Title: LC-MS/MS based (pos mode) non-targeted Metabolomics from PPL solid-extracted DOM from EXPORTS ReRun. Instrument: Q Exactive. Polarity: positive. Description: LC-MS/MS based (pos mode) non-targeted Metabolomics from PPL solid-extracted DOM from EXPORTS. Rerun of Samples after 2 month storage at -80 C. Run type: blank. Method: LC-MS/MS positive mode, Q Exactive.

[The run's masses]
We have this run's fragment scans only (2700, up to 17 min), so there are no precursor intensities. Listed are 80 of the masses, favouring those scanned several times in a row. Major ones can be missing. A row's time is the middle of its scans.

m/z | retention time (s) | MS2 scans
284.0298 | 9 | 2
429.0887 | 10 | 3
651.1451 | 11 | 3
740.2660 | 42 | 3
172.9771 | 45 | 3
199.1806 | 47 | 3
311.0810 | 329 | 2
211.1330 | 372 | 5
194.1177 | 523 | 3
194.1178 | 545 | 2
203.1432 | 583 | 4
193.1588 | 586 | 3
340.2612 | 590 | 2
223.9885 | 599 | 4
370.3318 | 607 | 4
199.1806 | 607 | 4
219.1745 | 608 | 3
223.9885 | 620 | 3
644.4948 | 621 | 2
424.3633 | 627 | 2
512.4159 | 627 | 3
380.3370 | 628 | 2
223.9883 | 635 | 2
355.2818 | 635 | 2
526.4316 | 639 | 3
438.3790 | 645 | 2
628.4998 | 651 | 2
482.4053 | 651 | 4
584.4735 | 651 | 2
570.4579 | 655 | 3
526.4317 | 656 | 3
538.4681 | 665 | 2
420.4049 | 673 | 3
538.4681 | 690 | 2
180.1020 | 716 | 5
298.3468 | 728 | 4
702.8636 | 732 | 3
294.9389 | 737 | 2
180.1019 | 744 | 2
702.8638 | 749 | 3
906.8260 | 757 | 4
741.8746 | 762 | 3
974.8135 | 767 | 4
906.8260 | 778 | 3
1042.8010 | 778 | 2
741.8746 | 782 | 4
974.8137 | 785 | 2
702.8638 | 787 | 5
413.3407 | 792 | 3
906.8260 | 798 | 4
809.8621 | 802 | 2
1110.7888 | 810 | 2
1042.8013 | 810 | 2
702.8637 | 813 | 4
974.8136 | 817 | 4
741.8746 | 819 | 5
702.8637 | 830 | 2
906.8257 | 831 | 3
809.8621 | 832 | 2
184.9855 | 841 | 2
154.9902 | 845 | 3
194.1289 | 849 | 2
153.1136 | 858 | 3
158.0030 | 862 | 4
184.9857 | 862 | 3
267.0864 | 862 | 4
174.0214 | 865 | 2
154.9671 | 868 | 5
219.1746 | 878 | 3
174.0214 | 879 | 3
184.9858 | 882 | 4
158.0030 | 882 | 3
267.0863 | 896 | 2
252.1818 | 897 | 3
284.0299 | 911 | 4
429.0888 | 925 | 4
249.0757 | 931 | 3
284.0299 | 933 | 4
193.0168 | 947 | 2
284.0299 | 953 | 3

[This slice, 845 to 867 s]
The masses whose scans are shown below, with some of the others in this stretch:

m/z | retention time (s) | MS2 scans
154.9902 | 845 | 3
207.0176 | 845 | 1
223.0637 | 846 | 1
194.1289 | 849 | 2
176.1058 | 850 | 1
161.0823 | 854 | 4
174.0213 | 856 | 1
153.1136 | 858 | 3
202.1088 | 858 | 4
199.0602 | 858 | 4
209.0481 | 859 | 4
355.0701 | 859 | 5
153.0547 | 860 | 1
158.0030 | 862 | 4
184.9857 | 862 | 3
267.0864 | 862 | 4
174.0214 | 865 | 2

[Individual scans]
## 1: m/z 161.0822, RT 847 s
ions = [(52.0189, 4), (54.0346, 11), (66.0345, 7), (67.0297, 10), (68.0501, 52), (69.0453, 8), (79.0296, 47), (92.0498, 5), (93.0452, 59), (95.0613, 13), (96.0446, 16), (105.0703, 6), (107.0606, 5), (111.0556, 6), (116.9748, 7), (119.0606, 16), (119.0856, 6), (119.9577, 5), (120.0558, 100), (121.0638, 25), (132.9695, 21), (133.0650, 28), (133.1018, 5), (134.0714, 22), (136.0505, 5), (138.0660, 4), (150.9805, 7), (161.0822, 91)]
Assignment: Ion formula C8H9N4+; adduct and structure open. Confidence 1.00.
Peaks:
- m/z 52.0189 C3H2N+
- m/z 54.0346 C3H4N+
- m/z 66.0345 C4H4N+ loss of C4H5N3
- m/z 67.0297 C3H3N2+ loss of C5H6N2
- m/z 68.0501 C4H6N+ loss of C4H3N3
- m/z 69.0453 C3H5N2+ loss of C5H4N2
- m/z 79.0296 C4H3N2+ loss of C4H6N2
- m/z 92.0498 C6H6N+ loss of C2H3N3
- m/z 93.0452 C5H5N2+ loss of C3H4N2
- m/z 95.0613 C5H7N2+ loss of C3H2N2
- m/z 107.0606 C6H7N2+ loss of C2H2N2
- m/z 119.0606 C7H7N2+ loss of CH2N2
- m/z 120.0558 C6H6N3+ loss of C2H3N
- m/z 121.0638 C6H7N3+•
- m/z 134.0714 C7H8N3+ loss of HCN
- m/z 161.0822 C8H9N4+ (precursor)

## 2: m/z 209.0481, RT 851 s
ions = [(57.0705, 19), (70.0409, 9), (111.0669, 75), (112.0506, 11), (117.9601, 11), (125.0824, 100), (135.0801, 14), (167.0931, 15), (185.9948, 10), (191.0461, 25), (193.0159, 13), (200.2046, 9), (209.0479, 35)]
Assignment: Small ions: 111.0669 C4H7N4+, 57.0705 C4H9+. No formula scored well. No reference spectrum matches.

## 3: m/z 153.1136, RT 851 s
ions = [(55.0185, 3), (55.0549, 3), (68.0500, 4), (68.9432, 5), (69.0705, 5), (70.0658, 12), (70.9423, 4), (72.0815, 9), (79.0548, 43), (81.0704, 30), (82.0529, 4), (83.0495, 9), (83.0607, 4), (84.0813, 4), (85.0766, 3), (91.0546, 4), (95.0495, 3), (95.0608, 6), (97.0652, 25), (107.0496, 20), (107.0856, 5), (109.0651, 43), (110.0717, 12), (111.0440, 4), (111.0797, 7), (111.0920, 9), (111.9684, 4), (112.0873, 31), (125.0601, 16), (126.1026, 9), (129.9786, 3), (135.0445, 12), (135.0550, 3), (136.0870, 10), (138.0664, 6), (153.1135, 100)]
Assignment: Ion formula C7H13N4+; adduct and structure open. Confidence 0.94.
Peaks:
- m/z 55.0549 C4H7+ loss of C3H6N4
- m/z 68.0500 C4H6N+ loss of C3H7N3
- m/z 69.0705 C5H9+ loss of C2H4N4
- m/z 70.0658 C4H8N+ loss of C3H5N3
- m/z 72.0815 C4H10N+ loss of C3H3N3
- m/z 83.0607 C4H7N2+ loss of C3H6N2
- m/z 84.0813 C5H10N+ loss of C2H3N3
- m/z 85.0766 C4H9N2+ loss of C3H4N2
- m/z 95.0608 C5H7N2+ loss of C2H6N2
- m/z 110.0717 C5H8N3+ loss of C2H5N
- m/z 111.0920 C6H11N2+ loss of CH2N2
- m/z 112.0873 C5H10N3+ loss of C2H3N
- m/z 126.1026 C6H12N3+ loss of HCN
- m/z 136.0870 C7H10N3+ loss of NH3
- m/z 153.1135 C7H13N4+ (precursor)

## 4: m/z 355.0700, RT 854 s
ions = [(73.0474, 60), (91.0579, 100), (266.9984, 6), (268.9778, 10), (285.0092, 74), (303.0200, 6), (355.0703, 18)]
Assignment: Likely siloxane background ion. Confidence 0.95.

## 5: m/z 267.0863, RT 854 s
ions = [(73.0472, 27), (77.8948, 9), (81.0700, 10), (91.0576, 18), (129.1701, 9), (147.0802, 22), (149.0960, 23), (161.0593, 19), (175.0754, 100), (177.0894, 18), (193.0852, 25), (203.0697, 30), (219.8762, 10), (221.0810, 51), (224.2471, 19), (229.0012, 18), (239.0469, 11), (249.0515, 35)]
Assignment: Mass differences fit CH2O2 to 221.0810, CH2O2 + H2O to 203.0697, C2H2O3 to 193.0852. Small ions: 149.0960 C10H13O+, 81.0700 C6H9+. No formula scored well. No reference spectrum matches.

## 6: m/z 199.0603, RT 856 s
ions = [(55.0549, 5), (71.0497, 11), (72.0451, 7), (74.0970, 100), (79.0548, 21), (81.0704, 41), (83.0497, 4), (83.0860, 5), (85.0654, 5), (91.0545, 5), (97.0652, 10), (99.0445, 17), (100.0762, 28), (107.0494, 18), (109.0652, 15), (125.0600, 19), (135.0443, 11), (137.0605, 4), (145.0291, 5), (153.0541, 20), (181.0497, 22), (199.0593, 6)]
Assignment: Ion formula C9H11O5+; adduct and structure open. Confidence 0.99.
Peaks:
- m/z 55.0549 C4H7+
- m/z 71.0497 C4H7O+
- m/z 79.0548 C6H7+
- m/z 81.0704 C6H9+
- m/z 83.0497 C5H7O+
- m/z 83.0860 C6H11+
- m/z 85.0654 C5H9O+
- m/z 91.0545 C7H7+
- m/z 97.0652 C6H9O+
- m/z 99.0445 C5H7O2+
- m/z 107.0494 C7H7O+ loss of C2H4O4
- m/z 109.0652 C7H9O+ loss of C2H2O4
- m/z 125.0600 C7H9O2+ loss of C2H2O3
- m/z 135.0443 C8H7O2+ loss of CH2O2 + H2O
- m/z 137.0605 C8H9O2+ loss of CH2O3
- m/z 145.0291 C9H5O2+ loss of 3 H2O
- m/z 153.0541 C8H9O3+ loss of CH2O2
- m/z 181.0497 C9H9O4+ loss of H2O
- m/z 199.0593 C9H11O5+ (precursor)

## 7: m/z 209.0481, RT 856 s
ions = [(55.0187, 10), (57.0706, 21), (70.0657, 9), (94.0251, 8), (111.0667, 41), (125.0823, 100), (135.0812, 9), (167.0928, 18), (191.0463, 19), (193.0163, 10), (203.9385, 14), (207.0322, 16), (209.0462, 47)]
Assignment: Small ions: 111.0667 C4H7N4+, 70.0657 C4H8N+. No formula scored well. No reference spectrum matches.

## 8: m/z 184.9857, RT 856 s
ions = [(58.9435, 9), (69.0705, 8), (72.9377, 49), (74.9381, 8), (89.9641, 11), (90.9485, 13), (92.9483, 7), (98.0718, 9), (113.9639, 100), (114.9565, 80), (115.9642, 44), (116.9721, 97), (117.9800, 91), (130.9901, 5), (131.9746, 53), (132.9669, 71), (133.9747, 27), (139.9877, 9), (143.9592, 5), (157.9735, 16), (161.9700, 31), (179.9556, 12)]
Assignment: Likely inorganic or metal-containing ion. Confidence 0.80.

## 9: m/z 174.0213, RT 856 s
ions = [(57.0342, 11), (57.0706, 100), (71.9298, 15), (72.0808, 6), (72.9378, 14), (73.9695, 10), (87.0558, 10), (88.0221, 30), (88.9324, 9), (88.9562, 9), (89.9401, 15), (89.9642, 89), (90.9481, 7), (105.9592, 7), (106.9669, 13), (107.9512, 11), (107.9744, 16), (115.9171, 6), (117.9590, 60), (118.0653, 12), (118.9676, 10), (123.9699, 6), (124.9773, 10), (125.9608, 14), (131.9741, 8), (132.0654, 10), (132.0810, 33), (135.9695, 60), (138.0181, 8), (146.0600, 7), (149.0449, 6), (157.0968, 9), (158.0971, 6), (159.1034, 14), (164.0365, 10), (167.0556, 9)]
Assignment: Likely inorganic or metal-containing ion. Confidence 0.80.

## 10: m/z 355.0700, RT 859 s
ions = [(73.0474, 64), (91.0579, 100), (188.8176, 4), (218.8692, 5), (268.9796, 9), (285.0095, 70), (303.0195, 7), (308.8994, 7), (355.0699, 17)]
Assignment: Likely siloxane background ion. Confidence 0.95.

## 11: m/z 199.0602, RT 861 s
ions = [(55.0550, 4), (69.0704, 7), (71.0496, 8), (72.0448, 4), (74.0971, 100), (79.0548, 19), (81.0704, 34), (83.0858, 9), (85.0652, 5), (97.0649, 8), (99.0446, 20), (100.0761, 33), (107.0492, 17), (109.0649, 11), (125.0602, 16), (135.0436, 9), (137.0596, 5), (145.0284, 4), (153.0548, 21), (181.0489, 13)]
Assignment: Ion formula C9H11O5+; adduct and structure open.

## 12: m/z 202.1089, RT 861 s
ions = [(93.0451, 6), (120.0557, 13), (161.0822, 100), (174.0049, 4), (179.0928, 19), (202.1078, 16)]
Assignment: Ion formula C10H12N5+; adduct and structure open. This scan alone may not settle the call. Confidence 0.97.
Peaks:
- m/z 93.0451 C5H5N2+
- m/z 120.0557 C6H6N3+ loss of C4H6N2
- m/z 161.0822 C8H9N4+ loss of C2H3N
- m/z 202.1078 C10H12N5+ (precursor)

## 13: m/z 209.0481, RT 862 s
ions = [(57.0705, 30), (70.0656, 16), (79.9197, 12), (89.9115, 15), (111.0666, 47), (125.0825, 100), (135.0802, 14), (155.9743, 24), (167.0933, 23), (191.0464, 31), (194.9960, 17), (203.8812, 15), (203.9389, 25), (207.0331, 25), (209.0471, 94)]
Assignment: Small ions: 111.0666 C4H7N4+, 70.0656 C4H8N+, 57.0705 C4H9+. Often a marker: 70.0656 (proline immonium); isomers are possible. No formula scored well. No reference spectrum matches.

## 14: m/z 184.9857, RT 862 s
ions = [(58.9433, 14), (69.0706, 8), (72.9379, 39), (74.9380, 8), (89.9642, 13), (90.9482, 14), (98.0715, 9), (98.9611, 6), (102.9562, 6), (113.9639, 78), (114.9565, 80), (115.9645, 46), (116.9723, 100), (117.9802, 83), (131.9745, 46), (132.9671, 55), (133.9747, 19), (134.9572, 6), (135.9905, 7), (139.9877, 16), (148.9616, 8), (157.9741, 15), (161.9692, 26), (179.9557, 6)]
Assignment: Likely inorganic or metal-containing ion. Confidence 0.80.

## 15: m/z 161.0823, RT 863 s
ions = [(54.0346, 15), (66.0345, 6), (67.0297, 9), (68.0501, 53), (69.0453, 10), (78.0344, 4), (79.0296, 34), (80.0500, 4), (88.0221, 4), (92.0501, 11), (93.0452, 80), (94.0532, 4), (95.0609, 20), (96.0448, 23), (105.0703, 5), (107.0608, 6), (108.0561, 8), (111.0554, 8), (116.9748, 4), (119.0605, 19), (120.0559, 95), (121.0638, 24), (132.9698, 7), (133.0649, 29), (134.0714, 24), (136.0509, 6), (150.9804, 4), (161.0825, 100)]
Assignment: Ion formula C8H9N4+; adduct and structure open. Confidence 1.00.
Peaks:
- m/z 54.0346 C3H4N+
- m/z 66.0345 C4H4N+ loss of C4H5N3
- m/z 67.0297 C3H3N2+ loss of C5H6N2
- m/z 68.0501 C4H6N+ loss of C4H3N3
- m/z 69.0453 C3H5N2+ loss of C5H4N2
- m/z 78.0344 C5H4N+ loss of C3H5N3
- m/z 79.0296 C4H3N2+ loss of C4H6N2
- m/z 80.0500 C5H6N+ loss of C3H3N3
- m/z 92.0501 C6H6N+ loss of C2H3N3
- m/z 93.0452 C5H5N2+ loss of C3H4N2
- m/z 95.0609 C5H7N2+ loss of C3H2N2
- m/z 107.0608 C6H7N2+ loss of C2H2N2
- m/z 108.0561 C5H6N3+ loss of C3H3N
- m/z 119.0605 C7H7N2+ loss of CH2N2
- m/z 120.0559 C6H6N3+ loss of C2H3N
- m/z 121.0638 C6H7N3+•
- m/z 134.0714 C7H8N3+ loss of HCN
- m/z 161.0825 C8H9N4+ (precursor)

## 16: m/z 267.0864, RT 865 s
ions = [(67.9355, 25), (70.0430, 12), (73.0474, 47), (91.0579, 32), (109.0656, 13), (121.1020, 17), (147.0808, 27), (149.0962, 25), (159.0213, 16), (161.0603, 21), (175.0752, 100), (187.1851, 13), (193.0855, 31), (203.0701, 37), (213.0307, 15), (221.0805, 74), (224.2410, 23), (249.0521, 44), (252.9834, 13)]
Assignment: C13H15O6+; most likely C13H14O6 as [M+H]+. No structure assigned. Confidence 0.93.
Structure candidates for C13H14O6 [M+H]+, most likely first:
- CC1=CC(C2CC(=O)OC2O)CC2C(=O)OC(=O)C12, p=0.12
- CC1CC2(CC(=O)OC(=O)C2)CC2C(=O)OC(=O)C12, p=0.04
- other, p=0.84
Peaks:
- m/z 109.0656 C7H9O+
- m/z 121.1020 C9H13+
- m/z 147.0808 C10H11O+
- m/z 149.0962 C10H13O+
- m/z 161.0603 C10H9O2+
- m/z 175.0752 C11H11O2+ loss of C2H4O4
- m/z 193.0855 C11H13O3+ loss of C2H2O3
- m/z 203.0701 C12H11O3+ loss of CH2O2 + H2O
- m/z 221.0805 C12H13O4+ loss of CH2O2

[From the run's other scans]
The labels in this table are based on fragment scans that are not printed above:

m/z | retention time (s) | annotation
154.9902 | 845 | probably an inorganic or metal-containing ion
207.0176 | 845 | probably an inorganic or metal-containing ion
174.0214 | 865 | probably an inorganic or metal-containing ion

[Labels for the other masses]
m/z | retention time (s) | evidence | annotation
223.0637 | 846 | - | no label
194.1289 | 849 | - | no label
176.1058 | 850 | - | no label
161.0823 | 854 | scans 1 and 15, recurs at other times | C8H9N4+ (perhaps background, or a peak's tail)
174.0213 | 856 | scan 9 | probably an inorganic or metal-containing ion
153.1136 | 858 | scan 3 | C7H13N4+
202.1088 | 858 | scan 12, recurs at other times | probably C10H12N5+ (perhaps background, or a peak's tail)
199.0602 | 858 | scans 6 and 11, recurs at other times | C9H11O5+ (perhaps background, or a peak's tail)
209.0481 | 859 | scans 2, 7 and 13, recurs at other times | no label (perhaps background, or a peak's tail)
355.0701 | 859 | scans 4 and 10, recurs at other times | probably a siloxane background ion (perhaps background, or a peak's tail)
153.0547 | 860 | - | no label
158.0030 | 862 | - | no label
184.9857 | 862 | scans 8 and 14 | probably an inorganic or metal-containing ion
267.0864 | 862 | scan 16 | probably C13H14O6 [M+H]+